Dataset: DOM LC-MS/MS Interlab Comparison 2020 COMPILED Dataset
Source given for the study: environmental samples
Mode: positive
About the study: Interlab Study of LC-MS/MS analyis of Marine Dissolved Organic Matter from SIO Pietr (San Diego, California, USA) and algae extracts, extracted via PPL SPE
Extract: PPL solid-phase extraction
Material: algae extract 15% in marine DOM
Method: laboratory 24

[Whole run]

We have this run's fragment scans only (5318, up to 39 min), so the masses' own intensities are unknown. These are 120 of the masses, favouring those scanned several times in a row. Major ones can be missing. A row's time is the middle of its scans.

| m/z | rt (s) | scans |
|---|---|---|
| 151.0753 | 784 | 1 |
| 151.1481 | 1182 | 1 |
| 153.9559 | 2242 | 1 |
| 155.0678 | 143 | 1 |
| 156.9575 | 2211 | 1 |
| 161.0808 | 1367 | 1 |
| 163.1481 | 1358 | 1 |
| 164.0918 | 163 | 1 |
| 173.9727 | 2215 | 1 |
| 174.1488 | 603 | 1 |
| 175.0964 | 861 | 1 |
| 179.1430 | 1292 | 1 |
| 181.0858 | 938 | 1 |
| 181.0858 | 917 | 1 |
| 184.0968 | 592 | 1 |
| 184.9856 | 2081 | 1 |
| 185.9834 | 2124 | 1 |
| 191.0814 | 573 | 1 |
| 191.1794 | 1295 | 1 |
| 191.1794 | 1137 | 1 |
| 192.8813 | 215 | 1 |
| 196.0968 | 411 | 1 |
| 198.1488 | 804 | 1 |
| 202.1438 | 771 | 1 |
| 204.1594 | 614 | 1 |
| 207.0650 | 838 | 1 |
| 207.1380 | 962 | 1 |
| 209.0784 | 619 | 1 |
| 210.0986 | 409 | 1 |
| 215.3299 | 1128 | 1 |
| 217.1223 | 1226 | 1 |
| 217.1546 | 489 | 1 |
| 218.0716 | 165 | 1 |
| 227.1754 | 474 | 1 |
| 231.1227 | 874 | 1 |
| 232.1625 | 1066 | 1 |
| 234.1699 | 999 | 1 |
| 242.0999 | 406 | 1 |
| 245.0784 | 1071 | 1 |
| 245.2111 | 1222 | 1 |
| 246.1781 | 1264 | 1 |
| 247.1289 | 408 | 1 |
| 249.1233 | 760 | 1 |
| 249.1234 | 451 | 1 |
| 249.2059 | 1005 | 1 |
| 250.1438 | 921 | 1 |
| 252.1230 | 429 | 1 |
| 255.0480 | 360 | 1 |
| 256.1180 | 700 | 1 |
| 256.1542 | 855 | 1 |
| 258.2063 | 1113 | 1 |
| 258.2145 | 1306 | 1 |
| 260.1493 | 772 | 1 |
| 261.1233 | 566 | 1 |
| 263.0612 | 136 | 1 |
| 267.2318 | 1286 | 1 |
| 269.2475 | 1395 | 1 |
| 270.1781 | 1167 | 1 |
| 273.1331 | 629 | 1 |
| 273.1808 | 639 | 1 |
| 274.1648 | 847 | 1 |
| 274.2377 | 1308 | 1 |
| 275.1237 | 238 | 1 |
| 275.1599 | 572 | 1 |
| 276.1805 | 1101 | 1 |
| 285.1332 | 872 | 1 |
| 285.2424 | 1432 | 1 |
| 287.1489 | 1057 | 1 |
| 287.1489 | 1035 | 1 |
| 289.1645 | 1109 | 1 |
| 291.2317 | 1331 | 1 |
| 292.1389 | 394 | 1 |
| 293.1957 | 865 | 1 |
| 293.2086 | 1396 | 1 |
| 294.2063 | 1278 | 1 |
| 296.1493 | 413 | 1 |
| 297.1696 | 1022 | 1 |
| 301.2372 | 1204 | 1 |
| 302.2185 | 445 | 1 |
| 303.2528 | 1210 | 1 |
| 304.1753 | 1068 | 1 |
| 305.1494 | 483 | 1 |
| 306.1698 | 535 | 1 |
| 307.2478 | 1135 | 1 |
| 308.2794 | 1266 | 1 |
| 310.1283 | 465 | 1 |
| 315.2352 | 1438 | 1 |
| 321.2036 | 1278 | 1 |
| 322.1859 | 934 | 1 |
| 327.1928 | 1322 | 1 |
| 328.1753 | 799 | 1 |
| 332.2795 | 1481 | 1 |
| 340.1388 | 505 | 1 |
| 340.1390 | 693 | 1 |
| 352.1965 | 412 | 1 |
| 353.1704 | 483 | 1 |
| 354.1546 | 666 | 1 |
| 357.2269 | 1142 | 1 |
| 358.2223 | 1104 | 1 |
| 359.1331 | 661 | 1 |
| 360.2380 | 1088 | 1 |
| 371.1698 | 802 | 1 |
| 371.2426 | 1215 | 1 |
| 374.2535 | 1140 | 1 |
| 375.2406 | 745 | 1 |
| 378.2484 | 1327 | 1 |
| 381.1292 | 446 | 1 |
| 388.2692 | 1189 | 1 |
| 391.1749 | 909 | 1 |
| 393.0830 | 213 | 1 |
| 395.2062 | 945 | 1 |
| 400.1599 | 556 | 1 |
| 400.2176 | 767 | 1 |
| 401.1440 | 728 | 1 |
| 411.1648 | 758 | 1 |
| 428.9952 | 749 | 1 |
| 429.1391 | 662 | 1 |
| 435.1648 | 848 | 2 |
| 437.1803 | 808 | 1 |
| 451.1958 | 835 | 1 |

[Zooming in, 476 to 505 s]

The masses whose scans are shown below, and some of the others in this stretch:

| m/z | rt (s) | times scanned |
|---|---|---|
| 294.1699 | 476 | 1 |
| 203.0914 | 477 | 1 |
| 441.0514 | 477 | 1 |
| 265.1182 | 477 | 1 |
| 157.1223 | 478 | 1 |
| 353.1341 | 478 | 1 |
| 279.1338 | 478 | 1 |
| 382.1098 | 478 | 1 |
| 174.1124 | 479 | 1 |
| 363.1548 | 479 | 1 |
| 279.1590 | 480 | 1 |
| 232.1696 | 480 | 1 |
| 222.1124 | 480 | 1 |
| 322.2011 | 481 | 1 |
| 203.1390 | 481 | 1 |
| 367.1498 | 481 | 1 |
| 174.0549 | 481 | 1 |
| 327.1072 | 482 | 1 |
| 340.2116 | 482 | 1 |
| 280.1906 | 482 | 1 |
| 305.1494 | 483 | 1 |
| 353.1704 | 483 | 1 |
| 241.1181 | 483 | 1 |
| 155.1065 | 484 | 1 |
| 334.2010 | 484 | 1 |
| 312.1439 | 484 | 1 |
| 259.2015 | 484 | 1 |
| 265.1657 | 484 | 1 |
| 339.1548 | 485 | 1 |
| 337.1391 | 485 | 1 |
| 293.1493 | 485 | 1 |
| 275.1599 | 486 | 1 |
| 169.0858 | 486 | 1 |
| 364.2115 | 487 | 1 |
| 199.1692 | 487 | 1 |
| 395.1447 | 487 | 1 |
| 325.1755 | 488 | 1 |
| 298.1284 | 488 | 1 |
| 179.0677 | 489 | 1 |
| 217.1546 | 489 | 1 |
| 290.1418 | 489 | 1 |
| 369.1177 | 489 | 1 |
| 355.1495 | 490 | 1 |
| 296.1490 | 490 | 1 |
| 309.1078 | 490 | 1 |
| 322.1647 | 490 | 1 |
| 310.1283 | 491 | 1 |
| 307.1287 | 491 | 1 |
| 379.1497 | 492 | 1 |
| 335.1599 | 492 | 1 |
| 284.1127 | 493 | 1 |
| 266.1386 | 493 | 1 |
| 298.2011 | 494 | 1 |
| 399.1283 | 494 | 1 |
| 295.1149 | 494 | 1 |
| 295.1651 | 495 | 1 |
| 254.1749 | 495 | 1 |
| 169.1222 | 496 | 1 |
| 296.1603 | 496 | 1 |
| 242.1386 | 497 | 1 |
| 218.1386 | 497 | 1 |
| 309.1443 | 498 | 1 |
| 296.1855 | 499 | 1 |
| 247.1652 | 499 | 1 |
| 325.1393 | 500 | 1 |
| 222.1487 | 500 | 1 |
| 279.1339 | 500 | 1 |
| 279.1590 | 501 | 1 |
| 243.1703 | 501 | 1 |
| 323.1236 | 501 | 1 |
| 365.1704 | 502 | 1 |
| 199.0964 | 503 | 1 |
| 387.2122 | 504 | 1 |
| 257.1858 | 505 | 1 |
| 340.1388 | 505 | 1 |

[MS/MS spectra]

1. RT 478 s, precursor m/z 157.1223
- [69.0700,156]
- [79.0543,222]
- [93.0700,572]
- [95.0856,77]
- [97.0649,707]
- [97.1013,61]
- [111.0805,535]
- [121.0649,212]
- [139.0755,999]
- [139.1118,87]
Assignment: Likely formula C9H16O2 ([M+H]+, ion C9H17O2+). Confidence 0.98.
Peak formulas, by exact mass:
- 69.0700 = C5H9+ (C4H8O2 lost)
- 79.0543 = C6H7+
- 93.0700 = C7H9+
- 95.0856 = C7H11+ (C2H6O2 lost)
- 97.0649 = C6H9O+ (C3H8O lost)
- 97.1013 = C7H13+ (C2H4O2 lost)
- 111.0805 = C7H11O+ (C2H6O lost)
- 139.1118 = C9H15O+ (H2O lost)

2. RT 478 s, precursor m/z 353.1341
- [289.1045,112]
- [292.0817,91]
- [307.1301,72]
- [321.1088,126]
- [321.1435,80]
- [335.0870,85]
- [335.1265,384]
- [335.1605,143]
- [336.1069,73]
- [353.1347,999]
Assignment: Tentative composition C16H21N2O7+. This spectrum alone may not be enough to confirm it.

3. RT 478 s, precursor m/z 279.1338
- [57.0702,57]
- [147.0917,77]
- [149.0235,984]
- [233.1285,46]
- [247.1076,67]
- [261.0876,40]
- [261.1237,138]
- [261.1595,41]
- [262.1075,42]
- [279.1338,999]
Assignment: Composition C14H19N2O4+; not identified further. Confidence 0.99.
Peak formulas, by exact mass:
- 57.0702 = C4H9+
- 147.0917 = C9H11N2+ (C5H8O4 lost)
- 149.0235 = C8H5O3+ (C6H14N2O lost)
- 233.1285 = C13H17N2O2+ (CH2O2 lost)
- 247.1076 = C13H15N2O3+ (CH4O lost)
- 261.1237 = C14H17N2O3+ (H2O lost)
- 262.1075 = C14H16NO4+ (NH3 lost)
- 279.1338 = C14H19N2O4+ precursor

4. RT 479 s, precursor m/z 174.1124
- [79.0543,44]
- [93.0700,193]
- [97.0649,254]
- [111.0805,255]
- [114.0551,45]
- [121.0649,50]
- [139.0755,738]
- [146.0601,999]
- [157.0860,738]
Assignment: Likely formula C8H12O3 ([M+NH4]+, ion C8H16NO3+). Confidence 0.94.
Peak formulas, by exact mass:
- 79.0543 = C6H7+
- 93.0700 = C7H9+
- 97.0649 = C6H9O+ (C2H7NO2 lost)
- 111.0805 = C7H11O+ (CH5NO2 lost)
- 121.0649 = C8H9O+ (2 H2O + NH3 lost)
- 139.0755 = C8H11O2+ (H2O + NH3 lost)
- 157.0860 = C8H13O3+ (NH3 lost)

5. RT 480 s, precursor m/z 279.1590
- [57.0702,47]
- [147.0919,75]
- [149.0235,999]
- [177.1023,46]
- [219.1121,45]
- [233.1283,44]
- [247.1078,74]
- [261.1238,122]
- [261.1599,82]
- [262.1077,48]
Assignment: Likely formula C16H22O4 ([M+H]+, ion C16H23O4+). Confidence 0.98. Class: Benzene and substituted derivatives.
Peak formulas, by exact mass:
- 57.0702 = C4H9+
- 149.0235 = C8H5O3+ (C8H18O lost)
Chance of each structure for C16H22O4 [M+H]+:
- 32% Dibutyl phthalate, CCCCOC(=O)c1ccccc1C(=O)OCCCC
- 8% Octyl hydrogen phthalate, CCCCCCCCOC(=O)c1ccccc1C(=O)O
- 5% Butyl isobutyl phthalate, CCCCOC(=O)c1ccccc1C(=O)OCC(C)C
- 4% Diisobutyl phthalate, CC(C)COC(=O)c1ccccc1C(=O)OCC(C)C
- 51% something else

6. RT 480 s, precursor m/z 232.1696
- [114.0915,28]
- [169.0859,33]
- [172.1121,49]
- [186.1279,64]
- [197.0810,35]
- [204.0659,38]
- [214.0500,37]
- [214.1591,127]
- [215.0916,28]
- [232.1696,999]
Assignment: Likely formula C15H21NO ([M+H]+, ion C15H22NO+). Confidence 0.81.
Peak formulas, by exact mass:
- 114.0915 = C6H12NO+ (C9H10 lost)
- 172.1121 = C12H14N+ (C3H8O lost)
- 186.1279 = C13H16N+ (C2H6O lost)
- 214.1591 = C15H20N+ (H2O lost)
- 232.1696 = C15H22NO+ precursor

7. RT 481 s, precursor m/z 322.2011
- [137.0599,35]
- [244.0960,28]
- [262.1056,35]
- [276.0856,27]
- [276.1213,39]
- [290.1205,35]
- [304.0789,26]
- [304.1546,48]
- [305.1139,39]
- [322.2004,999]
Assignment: Tentative composition C18H28NO4+. This ion alone may not settle the call.

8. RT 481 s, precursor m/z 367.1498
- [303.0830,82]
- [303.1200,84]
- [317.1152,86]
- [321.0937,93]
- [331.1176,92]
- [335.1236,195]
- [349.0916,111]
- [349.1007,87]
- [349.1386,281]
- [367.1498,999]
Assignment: Tentative composition C17H23N2O7+. This ion alone may not settle the call. Confidence 0.50.
Peak formulas, by exact mass:
- 335.1236 = C16H19N2O6+ (CH4O lost)
- 349.1386 = C17H21N2O6+ (H2O lost)
- 367.1498 = C17H23N2O7+ precursor

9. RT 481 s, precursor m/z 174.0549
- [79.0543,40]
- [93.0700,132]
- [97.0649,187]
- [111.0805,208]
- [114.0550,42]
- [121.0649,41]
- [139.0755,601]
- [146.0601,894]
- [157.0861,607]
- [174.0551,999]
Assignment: Tentatively 2-quinolinecarboxylic acid, O=C(O)c1ccc2ccccc2n1 or a related isomer (C10H7NO2, [M+H]+).

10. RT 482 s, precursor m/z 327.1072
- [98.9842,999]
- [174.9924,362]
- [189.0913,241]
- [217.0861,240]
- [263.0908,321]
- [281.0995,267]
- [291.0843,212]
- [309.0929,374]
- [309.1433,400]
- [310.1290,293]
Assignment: Neutral losses: CH2O2 + H2O to 263.0908.

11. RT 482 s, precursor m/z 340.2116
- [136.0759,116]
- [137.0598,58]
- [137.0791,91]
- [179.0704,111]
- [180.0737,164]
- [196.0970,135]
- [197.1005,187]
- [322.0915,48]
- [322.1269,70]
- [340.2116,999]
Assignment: Tentative composition C18H30NO5+. This scan alone may not settle the call.

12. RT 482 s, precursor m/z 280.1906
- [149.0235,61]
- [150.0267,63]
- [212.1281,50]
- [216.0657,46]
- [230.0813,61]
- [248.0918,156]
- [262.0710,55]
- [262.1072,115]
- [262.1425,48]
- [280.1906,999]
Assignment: Tentative composition C16H26NO3+. This spectrum alone may not be enough to confirm it.

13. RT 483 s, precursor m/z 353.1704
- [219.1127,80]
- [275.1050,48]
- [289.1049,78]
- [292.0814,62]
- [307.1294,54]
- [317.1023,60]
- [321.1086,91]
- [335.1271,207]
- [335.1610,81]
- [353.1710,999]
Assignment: Tentative composition C17H25N2O6+. This ion alone may not settle the call.

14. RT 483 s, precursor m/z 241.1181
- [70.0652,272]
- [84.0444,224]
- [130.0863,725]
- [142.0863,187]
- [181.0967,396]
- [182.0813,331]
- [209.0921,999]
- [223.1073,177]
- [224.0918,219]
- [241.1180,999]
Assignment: Likely formula C11H16N2O4 ([M+H]+, ion C11H17N2O4+). Confidence 0.80.
Peak formulas, by exact mass:
- 70.0652 = C4H8N+ (C7H9NO4 lost)
- 84.0444 = C4H6NO+ (C7H11NO3 lost)
- 130.0863 = C6H12NO2+ (C5H5NO2 lost)
- 142.0863 = C7H12NO2+ (C4H5NO2 lost)
- 181.0967 = C9H13N2O2+ (C2H4O2 lost)
- 182.0813 = C9H12NO3+ (C2H5NO lost)
- 209.0921 = C10H13N2O3+ (CH4O lost)
- 223.1073 = C11H15N2O3+ (H2O lost)
- 224.0918 = C11H14NO4+ (NH3 lost)
- 241.1180 = C11H17N2O4+ precursor

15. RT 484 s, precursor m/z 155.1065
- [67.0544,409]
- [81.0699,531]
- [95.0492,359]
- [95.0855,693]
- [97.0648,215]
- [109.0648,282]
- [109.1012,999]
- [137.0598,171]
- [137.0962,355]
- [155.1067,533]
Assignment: Composition C9H15O2+; not identified further. Confidence 1.00.
Peak formulas, by exact mass:
- 67.0544 = C5H7+ (C4H8O2 lost)
- 81.0699 = C6H9+ (C3H6O2 lost)
- 95.0492 = C6H7O+ (C3H8O lost)
- 95.0855 = C7H11+ (C2H4O2 lost)
- 97.0648 = C6H9O+ (C3H6O lost)
- 109.0648 = C7H9O+ (C2H6O lost)
- 109.1012 = C8H13+ (CH2O2 lost)
- 137.0962 = C9H13O+ (H2O lost)
- 155.1067 = C9H15O2+ precursor

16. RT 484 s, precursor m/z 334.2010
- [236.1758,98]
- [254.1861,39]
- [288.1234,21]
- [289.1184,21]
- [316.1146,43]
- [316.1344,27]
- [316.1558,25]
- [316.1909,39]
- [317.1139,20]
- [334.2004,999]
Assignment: Tentative composition C19H28NO4+. This scan alone may not settle the call.

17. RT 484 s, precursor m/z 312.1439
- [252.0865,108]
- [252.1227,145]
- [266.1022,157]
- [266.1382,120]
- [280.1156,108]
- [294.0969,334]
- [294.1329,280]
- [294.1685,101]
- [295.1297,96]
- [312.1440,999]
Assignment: Likely formula C15H21NO6 ([M+H]+, ion C15H22NO6+). Confidence 0.90.
Peak formulas, by exact mass:
- 252.0865 = C12H14NO5+ (C3H8O lost)
- 252.1227 = C13H18NO4+ (C2H4O2 lost)
- 266.1022 = C13H16NO5+ (C2H6O lost)
- 266.1382 = C14H20NO4+ (CH2O2 lost)
- 294.1329 = C15H20NO5+ (H2O lost)
- 312.1440 = C15H22NO6+ precursor
Chance of each structure for C15H21NO6 [M+H]+:
- 40% Domoic acid, CC(=CC=CC(C)C(=O)O)C1CNC(C(=O)O)C1CC(=O)O
- 60% something else

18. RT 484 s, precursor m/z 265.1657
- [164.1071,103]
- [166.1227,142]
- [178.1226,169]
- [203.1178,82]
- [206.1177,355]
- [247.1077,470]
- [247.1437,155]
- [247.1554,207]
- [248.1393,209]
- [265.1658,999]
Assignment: Neutral losses: NH3 to 248.1393, H2O to 247.1554. Low-mass fragments fit 166.1227 C10H16NO+, 164.1071 C10H14NO+.

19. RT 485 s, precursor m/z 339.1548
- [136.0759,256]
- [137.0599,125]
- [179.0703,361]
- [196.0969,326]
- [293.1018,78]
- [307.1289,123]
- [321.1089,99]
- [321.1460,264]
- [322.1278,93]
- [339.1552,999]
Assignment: Likely formula C16H22N2O6 ([M+H]+, ion C16H23N2O6+). Confidence 0.77.
Peak formulas, by exact mass:
- 136.0759 = C8H10NO+
- 137.0599 = C8H9O2+
- 179.0703 = C10H11O3+ (C6H12N2O3 lost)
- 196.0969 = C10H14NO3+ (C6H9NO3 lost)
- 293.1018 = C15H17O6+ (CH6N2 lost)
- 307.1289 = C15H19N2O5+ (CH4O lost)
- 322.1278 = C16H20NO6+ (NH3 lost)
- 339.1552 = C16H23N2O6+ precursor

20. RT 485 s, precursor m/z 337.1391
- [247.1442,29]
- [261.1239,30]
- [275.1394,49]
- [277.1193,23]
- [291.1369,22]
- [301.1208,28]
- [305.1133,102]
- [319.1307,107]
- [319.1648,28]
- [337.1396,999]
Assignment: Composition C16H21N2O6+; not identified further. Confidence 1.00.
Peak formulas, by exact mass:
- 247.1442 = C14H19N2O2+ (C2H2O4 lost)
- 261.1239 = C14H17N2O3+ (C2H4O3 lost)
- 275.1394 = C15H19N2O3+ (CH2O3 lost)
- 277.1193 = C14H17N2O4+ (C2H4O2 lost)
- 305.1133 = C15H17N2O5+ (CH4O lost)
- 337.1396 = C16H21N2O6+ precursor

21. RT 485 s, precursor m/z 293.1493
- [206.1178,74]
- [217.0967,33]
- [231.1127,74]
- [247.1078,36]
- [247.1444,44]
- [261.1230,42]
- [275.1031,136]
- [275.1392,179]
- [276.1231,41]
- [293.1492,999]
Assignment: Likely formula C15H20N2O4 ([M+H]+, ion C15H21N2O4+). Confidence 0.78.
Peak formulas, by exact mass:
- 206.1178 = C12H16NO2+ (C3H5NO2 lost)
- 217.0967 = C12H13N2O2+ (C3H8O2 lost)
- 231.1127 = C13H15N2O2+ (C2H6O2 lost)
- 247.1078 = C13H15N2O3+ (C2H6O lost)
- 247.1444 = C14H19N2O2+ (CH2O2 lost)
- 261.1230 = C14H17N2O3+ (CH4O lost)
- 275.1392 = C15H19N2O3+ (H2O lost)
- 276.1231 = C15H18NO4+ (NH3 lost)
- 293.1492 = C15H21N2O4+ precursor
Chance of each structure for C15H20N2O4 [M+H]+:
- 37% Epiderstatin, CC1CC(C)C(O)=NC1=CC(=O)CC1CC(=O)N=C(O)C1
- 10% Bripiodionen, CC(C)C1OC(=C2C(=O)C(CC(N)=O)N=C2O)C=CC1C
- 53% something else

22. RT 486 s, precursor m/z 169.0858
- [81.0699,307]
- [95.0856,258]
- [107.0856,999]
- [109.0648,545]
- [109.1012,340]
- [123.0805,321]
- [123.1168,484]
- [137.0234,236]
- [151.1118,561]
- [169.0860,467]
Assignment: Likely formula C9H12O3 ([M+H]+, ion C9H13O3+). Confidence 0.76.
Peak formulas, by exact mass:
- 81.0699 = C6H9+ (C3H4O3 lost)
- 95.0856 = C7H11+ (C2H2O3 lost)
- 107.0856 = C8H11+ (CH2O3 lost)
- 109.0648 = C7H9O+ (C2H4O2 lost)
- 123.0805 = C8H11O+ (CH2O2 lost)
- 169.0860 = C9H13O3+ precursor

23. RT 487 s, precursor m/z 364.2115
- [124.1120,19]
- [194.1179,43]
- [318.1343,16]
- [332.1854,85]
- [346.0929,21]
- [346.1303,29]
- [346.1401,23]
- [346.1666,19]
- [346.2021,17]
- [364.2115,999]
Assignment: Tentative composition C20H30NO5+. Confidence 0.58.
Peak formulas, by exact mass:
- 124.1120 = C8H14N+
- 194.1179 = C11H16NO2+ (C9H14O3 lost)
- 332.1854 = C19H26NO4+ (CH4O lost)
- 346.2021 = C20H28NO4+ (H2O lost)
- 364.2115 = C20H30NO5+ precursor

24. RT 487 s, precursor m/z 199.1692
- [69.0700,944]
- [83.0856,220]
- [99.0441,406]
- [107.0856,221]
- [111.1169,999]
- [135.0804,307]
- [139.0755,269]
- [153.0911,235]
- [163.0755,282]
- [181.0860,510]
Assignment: Composition C12H23O2+; not identified further. Confidence 1.00.
Peak formulas, by exact mass:
- 69.0700 = C5H9+ (C7H14O2 lost)
- 83.0856 = C6H11+ (C6H12O2 lost)
- 99.0441 = C5H7O2+ (C7H16 lost)
- 107.0856 = C8H11+
- 111.1169 = C8H15+ (C4H8O2 lost)

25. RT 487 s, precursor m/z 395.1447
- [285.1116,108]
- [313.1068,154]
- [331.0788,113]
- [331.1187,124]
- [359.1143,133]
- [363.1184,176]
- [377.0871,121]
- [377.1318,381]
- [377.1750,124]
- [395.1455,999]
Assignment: Reads as metal adduct ion. Confidence 0.67.

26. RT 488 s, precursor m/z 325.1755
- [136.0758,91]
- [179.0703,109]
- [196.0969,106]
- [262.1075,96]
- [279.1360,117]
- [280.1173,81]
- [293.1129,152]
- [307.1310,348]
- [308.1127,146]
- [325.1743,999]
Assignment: Probably not a sample metabolite as such: calcium adduct ion, CaC10H29N4O5+. Confidence 0.58.

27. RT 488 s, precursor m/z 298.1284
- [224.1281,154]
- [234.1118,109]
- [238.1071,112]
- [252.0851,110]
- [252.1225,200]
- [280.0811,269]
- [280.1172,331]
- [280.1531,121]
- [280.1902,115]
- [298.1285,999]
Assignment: Likely formula C14H19NO6 ([M+H]+, ion C14H20NO6+). Confidence 0.82.
Peak formulas, by exact mass:
- 224.1281 = C12H18NO3+ (C2H2O3 lost)
- 234.1118 = C13H16NO3+ (CH2O2 + H2O lost)
- 238.1071 = C12H16NO4+ (C2H4O2 lost)
- 252.1225 = C13H18NO4+ (CH2O2 lost)
- 280.1172 = C14H18NO5+ (H2O lost)
- 298.1285 = C14H20NO6+ precursor

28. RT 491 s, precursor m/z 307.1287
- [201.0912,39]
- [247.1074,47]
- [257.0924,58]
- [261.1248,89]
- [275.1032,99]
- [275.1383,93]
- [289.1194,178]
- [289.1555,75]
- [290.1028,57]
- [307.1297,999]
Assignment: Composition C15H19N2O5+; not identified further. Confidence 1.00.
Peak formulas, by exact mass:
- 201.0912 = C13H13O2+ (C2H6N2O3 lost)
- 247.1074 = C13H15N2O3+ (C2H4O2 lost)
- 257.0924 = C14H13N2O3+
- 275.1032 = C14H15N2O4+ (CH4O lost)
- 289.1194 = C15H17N2O4+ (H2O lost)
- 290.1028 = C15H16NO5+ (NH3 lost)
- 307.1297 = C15H19N2O5+ precursor

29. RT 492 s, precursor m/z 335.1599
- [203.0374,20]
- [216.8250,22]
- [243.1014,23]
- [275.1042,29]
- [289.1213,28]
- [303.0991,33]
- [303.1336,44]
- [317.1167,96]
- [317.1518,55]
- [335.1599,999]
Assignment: Composition C17H23N2O5+; not identified further. Confidence 0.97.
Peak formulas, by exact mass:
- 243.1014 = C15H15O3+ (C2H8N2O2 lost)
- 303.1336 = C16H19N2O4+ (CH4O lost)
- 335.1599 = C17H23N2O5+ precursor

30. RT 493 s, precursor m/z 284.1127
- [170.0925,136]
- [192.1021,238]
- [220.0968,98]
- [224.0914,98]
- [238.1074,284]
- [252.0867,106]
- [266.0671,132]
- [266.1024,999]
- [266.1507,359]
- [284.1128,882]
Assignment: Likely formula C13H17NO6 ([M+H]+, ion C13H18NO6+). Confidence 0.85.
Peak formulas, by exact mass:
- 192.1021 = C11H14NO2+ (C2H4O4 lost)
- 220.0968 = C12H14NO3+ (CH2O2 + H2O lost)
- 224.0914 = C11H14NO4+ (C2H4O2 lost)
- 238.1074 = C12H16NO4+ (CH2O2 lost)
- 252.0867 = C12H14NO5+ (CH4O lost)
- 266.1024 = C13H16NO5+ (H2O lost)
- 284.1128 = C13H18NO6+ precursor

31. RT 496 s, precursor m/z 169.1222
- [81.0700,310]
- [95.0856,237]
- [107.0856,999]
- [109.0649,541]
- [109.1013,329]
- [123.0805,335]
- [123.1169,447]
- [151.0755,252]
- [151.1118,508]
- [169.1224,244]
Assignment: Composition C10H17O2+; not identified further. Confidence 1.00.
Peak formulas, by exact mass:
- 81.0700 = C6H9+ (C4H8O2 lost)
- 95.0856 = C7H11+ (C3H6O2 lost)
- 107.0856 = C8H11+ (C2H6O2 lost)
- 109.0649 = C7H9O+ (C3H8O lost)
- 109.1013 = C8H13+ (C2H4O2 lost)
- 123.0805 = C8H11O+ (C2H6O lost)
- 123.1169 = C9H15+ (CH2O2 lost)
- 151.1118 = C10H15O+ (H2O lost)
- 169.1224 = C10H17O2+ precursor

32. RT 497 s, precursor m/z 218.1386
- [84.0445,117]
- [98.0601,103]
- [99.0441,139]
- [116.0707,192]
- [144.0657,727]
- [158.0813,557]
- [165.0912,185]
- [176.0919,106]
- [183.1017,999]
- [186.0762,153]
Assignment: Composition C10H20NO4+; not identified further. This scan alone may not settle the call. Confidence 0.98.
Peak formulas, by exact mass:
- 84.0445 = C4H6NO+ (C6H14O3 lost)
- 98.0601 = C5H8NO+ (C5H12O3 lost)
- 99.0441 = C5H7O2+ (C5H13NO2 lost)
- 116.0707 = C5H10NO2+ (C5H10O2 lost)
- 144.0657 = C6H10NO3+ (C4H10O lost)
- 158.0813 = C7H12NO3+ (C3H8O lost)
- 165.0912 = C10H13O2+ (2 H2O + NH3 lost)
- 176.0919 = C7H14NO4+ (C3H6 lost)
- 183.1017 = C10H15O3+ (H2O + NH3 lost)

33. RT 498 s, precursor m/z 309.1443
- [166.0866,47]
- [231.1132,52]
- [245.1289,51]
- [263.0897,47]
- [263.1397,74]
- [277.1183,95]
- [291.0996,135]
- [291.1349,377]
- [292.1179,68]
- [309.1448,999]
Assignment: Composition C15H21N2O5+; not identified further. Confidence 1.00.
Peak formulas, by exact mass:
- 166.0866 = C9H12NO2+ (C6H9NO3 lost)
- 231.1132 = C13H15N2O2+ (C2H6O3 lost)
- 245.1289 = C14H17N2O2+ (CH2O2 + H2O lost)
- 263.1397 = C14H19N2O3+ (CH2O2 lost)
- 277.1183 = C14H17N2O4+ (CH4O lost)
- 291.1349 = C15H19N2O4+ (H2O lost)
- 292.1179 = C15H18NO5+ (NH3 lost)
- 309.1448 = C15H21N2O5+ precursor

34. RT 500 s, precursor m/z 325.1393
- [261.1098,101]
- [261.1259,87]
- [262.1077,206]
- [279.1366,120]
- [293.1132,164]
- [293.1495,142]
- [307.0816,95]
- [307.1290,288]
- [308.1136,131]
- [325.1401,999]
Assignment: Composition C15H21N2O6+; not identified further. Confidence 0.96.
Peak formulas, by exact mass:
- 262.1077 = C14H16NO4+ (CH5NO2 lost)
- 293.1132 = C14H17N2O5+ (CH4O lost)
- 307.1290 = C15H19N2O5+ (H2O lost)
- 308.1136 = C15H18NO6+ (NH3 lost)
- 325.1401 = C15H21N2O6+ precursor

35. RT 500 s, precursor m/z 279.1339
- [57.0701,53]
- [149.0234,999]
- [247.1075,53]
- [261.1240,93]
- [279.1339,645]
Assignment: Composition C14H19N2O4+; not identified further. Confidence 0.99.
Peak formulas, by exact mass:
- 57.0701 = C4H9+
- 149.0234 = C8H5O3+ (C6H14N2O lost)
- 247.1075 = C13H15N2O3+ (CH4O lost)
- 261.1240 = C14H17N2O3+ (H2O lost)
- 279.1339 = C14H19N2O4+ precursor

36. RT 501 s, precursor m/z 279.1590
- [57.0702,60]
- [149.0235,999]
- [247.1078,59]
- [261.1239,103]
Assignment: Likely formula C16H22O4 ([M+H]+, ion C16H23O4+). Confidence 0.98.
Peak formulas, by exact mass:
- 57.0702 = C4H9+
- 149.0235 = C8H5O3+ (C8H18O lost)
Chance of each structure for C16H22O4 [M+H]+:
- 41% Dibutyl phthalate, CCCCOC(=O)c1ccccc1C(=O)OCCCC
- 8% Diisobutyl phthalate, CC(C)COC(=O)c1ccccc1C(=O)OCC(C)C
- 7% Octyl hydrogen phthalate, CCCCCCCCOC(=O)c1ccccc1C(=O)O
- 44% something else

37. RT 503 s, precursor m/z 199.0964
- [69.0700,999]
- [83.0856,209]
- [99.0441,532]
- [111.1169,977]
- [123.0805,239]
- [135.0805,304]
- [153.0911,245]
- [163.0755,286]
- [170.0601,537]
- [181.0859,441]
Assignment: Neutral losses: H2O to 181.0859, 2 H2O to 163.0755, CH2O2 to 153.0911, CH2O2 + H2O to 135.0805. Low-mass fragments fit 153.0911 C9H13O2+, 135.0805 C9H11O+, 123.0805 C8H11O+, 111.1169 C8H15+, 99.0441 C5H7O2+, 83.0856 C6H11+, 69.0700 C5H9+.

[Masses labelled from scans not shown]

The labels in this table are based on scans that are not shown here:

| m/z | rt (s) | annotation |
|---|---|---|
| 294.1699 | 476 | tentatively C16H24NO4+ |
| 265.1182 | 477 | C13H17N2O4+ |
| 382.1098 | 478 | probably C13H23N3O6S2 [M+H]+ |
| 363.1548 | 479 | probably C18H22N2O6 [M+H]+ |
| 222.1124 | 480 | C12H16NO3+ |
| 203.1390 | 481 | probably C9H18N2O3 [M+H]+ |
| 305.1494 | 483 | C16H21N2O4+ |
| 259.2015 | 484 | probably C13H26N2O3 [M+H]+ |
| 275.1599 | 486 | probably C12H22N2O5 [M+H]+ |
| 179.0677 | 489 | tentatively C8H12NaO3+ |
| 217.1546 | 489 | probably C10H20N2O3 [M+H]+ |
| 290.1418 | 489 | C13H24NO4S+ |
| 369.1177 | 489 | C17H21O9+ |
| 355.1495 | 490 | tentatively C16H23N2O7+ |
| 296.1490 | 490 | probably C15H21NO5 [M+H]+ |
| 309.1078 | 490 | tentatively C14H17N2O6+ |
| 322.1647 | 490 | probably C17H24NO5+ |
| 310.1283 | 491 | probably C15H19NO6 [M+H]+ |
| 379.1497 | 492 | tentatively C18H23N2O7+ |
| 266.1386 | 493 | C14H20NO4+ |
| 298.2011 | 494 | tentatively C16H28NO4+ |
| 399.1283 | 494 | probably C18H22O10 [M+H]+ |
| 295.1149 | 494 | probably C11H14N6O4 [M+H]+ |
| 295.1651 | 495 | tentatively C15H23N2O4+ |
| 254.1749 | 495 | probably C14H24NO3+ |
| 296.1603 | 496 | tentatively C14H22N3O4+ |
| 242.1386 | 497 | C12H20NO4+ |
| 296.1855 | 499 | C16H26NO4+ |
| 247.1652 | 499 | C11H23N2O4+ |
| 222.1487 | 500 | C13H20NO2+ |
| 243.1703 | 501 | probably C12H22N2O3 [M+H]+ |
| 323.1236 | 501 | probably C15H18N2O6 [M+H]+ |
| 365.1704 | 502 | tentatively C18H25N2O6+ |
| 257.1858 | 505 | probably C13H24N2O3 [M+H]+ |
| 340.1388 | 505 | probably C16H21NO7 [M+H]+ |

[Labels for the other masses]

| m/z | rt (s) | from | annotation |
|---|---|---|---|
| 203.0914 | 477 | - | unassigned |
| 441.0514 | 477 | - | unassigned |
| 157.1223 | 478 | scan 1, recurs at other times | probably C9H16O2 [M+H]+ (perhaps background, or a peak's tail) |
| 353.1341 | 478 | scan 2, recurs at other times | tentatively C16H21N2O7+ (perhaps background, or a peak's tail) |
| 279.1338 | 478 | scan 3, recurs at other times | C14H19N2O4+ (perhaps background, or a peak's tail) |
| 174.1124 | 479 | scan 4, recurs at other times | probably C8H12O3 [M+NH4]+ (perhaps background, or a peak's tail) |
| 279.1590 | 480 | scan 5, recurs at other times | probably C16H22O4 [M+H]+ (perhaps background, or a peak's tail) |
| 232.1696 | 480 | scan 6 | probably C15H21NO [M+H]+ |
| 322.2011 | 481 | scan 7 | tentatively C18H28NO4+ |
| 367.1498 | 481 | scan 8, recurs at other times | tentatively C17H23N2O7+ (perhaps background, or a peak's tail) |
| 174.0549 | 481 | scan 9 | tentatively 2-quinolinecarboxylic acid or an isomer, C10H7NO2 [M+H]+ |
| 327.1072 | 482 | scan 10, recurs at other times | unassigned (perhaps background, or a peak's tail) |
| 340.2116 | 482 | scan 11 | tentatively C18H30NO5+ |
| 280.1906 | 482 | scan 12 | tentatively C16H26NO3+ |
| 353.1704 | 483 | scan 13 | tentatively C17H25N2O6+ |
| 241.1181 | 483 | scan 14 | probably C11H16N2O4 [M+H]+ |
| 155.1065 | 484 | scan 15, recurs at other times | C9H15O2+ (perhaps background, or a peak's tail) |
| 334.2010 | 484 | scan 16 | tentatively C19H28NO4+ |
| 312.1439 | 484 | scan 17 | probably C15H21NO6 [M+H]+ |
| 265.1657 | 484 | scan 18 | unassigned |
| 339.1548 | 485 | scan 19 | probably C16H22N2O6 [M+H]+ |
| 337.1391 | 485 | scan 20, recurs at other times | C16H21N2O6+ (perhaps background, or a peak's tail) |
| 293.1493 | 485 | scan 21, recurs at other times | probably C15H20N2O4 [M+H]+ (perhaps background, or a peak's tail) |
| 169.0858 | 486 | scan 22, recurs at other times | probably C9H12O3 [M+H]+ (perhaps background, or a peak's tail) |
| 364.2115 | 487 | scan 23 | tentatively C20H30NO5+ |
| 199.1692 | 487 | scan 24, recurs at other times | C12H23O2+ (perhaps background, or a peak's tail) |
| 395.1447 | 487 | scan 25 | probably a metal adduct ion |
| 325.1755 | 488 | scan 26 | probably a calcium adduct ion |
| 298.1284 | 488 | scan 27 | probably C14H19NO6 [M+H]+ |
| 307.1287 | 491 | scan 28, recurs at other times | C15H19N2O5+ (perhaps background, or a peak's tail) |
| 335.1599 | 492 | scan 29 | C17H23N2O5+ |
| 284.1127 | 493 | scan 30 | probably C13H17NO6 [M+H]+ |
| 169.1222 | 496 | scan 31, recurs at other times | C10H17O2+ (perhaps background, or a peak's tail) |
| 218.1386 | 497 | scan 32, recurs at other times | probably C10H20NO4+ (perhaps background, or a peak's tail) |
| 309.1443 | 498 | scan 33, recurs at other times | C15H21N2O5+ (perhaps background, or a peak's tail) |
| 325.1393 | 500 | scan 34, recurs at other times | C15H21N2O6+ (perhaps background, or a peak's tail) |
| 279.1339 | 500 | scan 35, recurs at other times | C14H19N2O4+ (perhaps background, or a peak's tail) |
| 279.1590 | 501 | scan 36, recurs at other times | probably C16H22O4 [M+H]+ (perhaps background, or a peak's tail) |
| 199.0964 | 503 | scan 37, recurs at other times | unassigned (perhaps background, or a peak's tail) |
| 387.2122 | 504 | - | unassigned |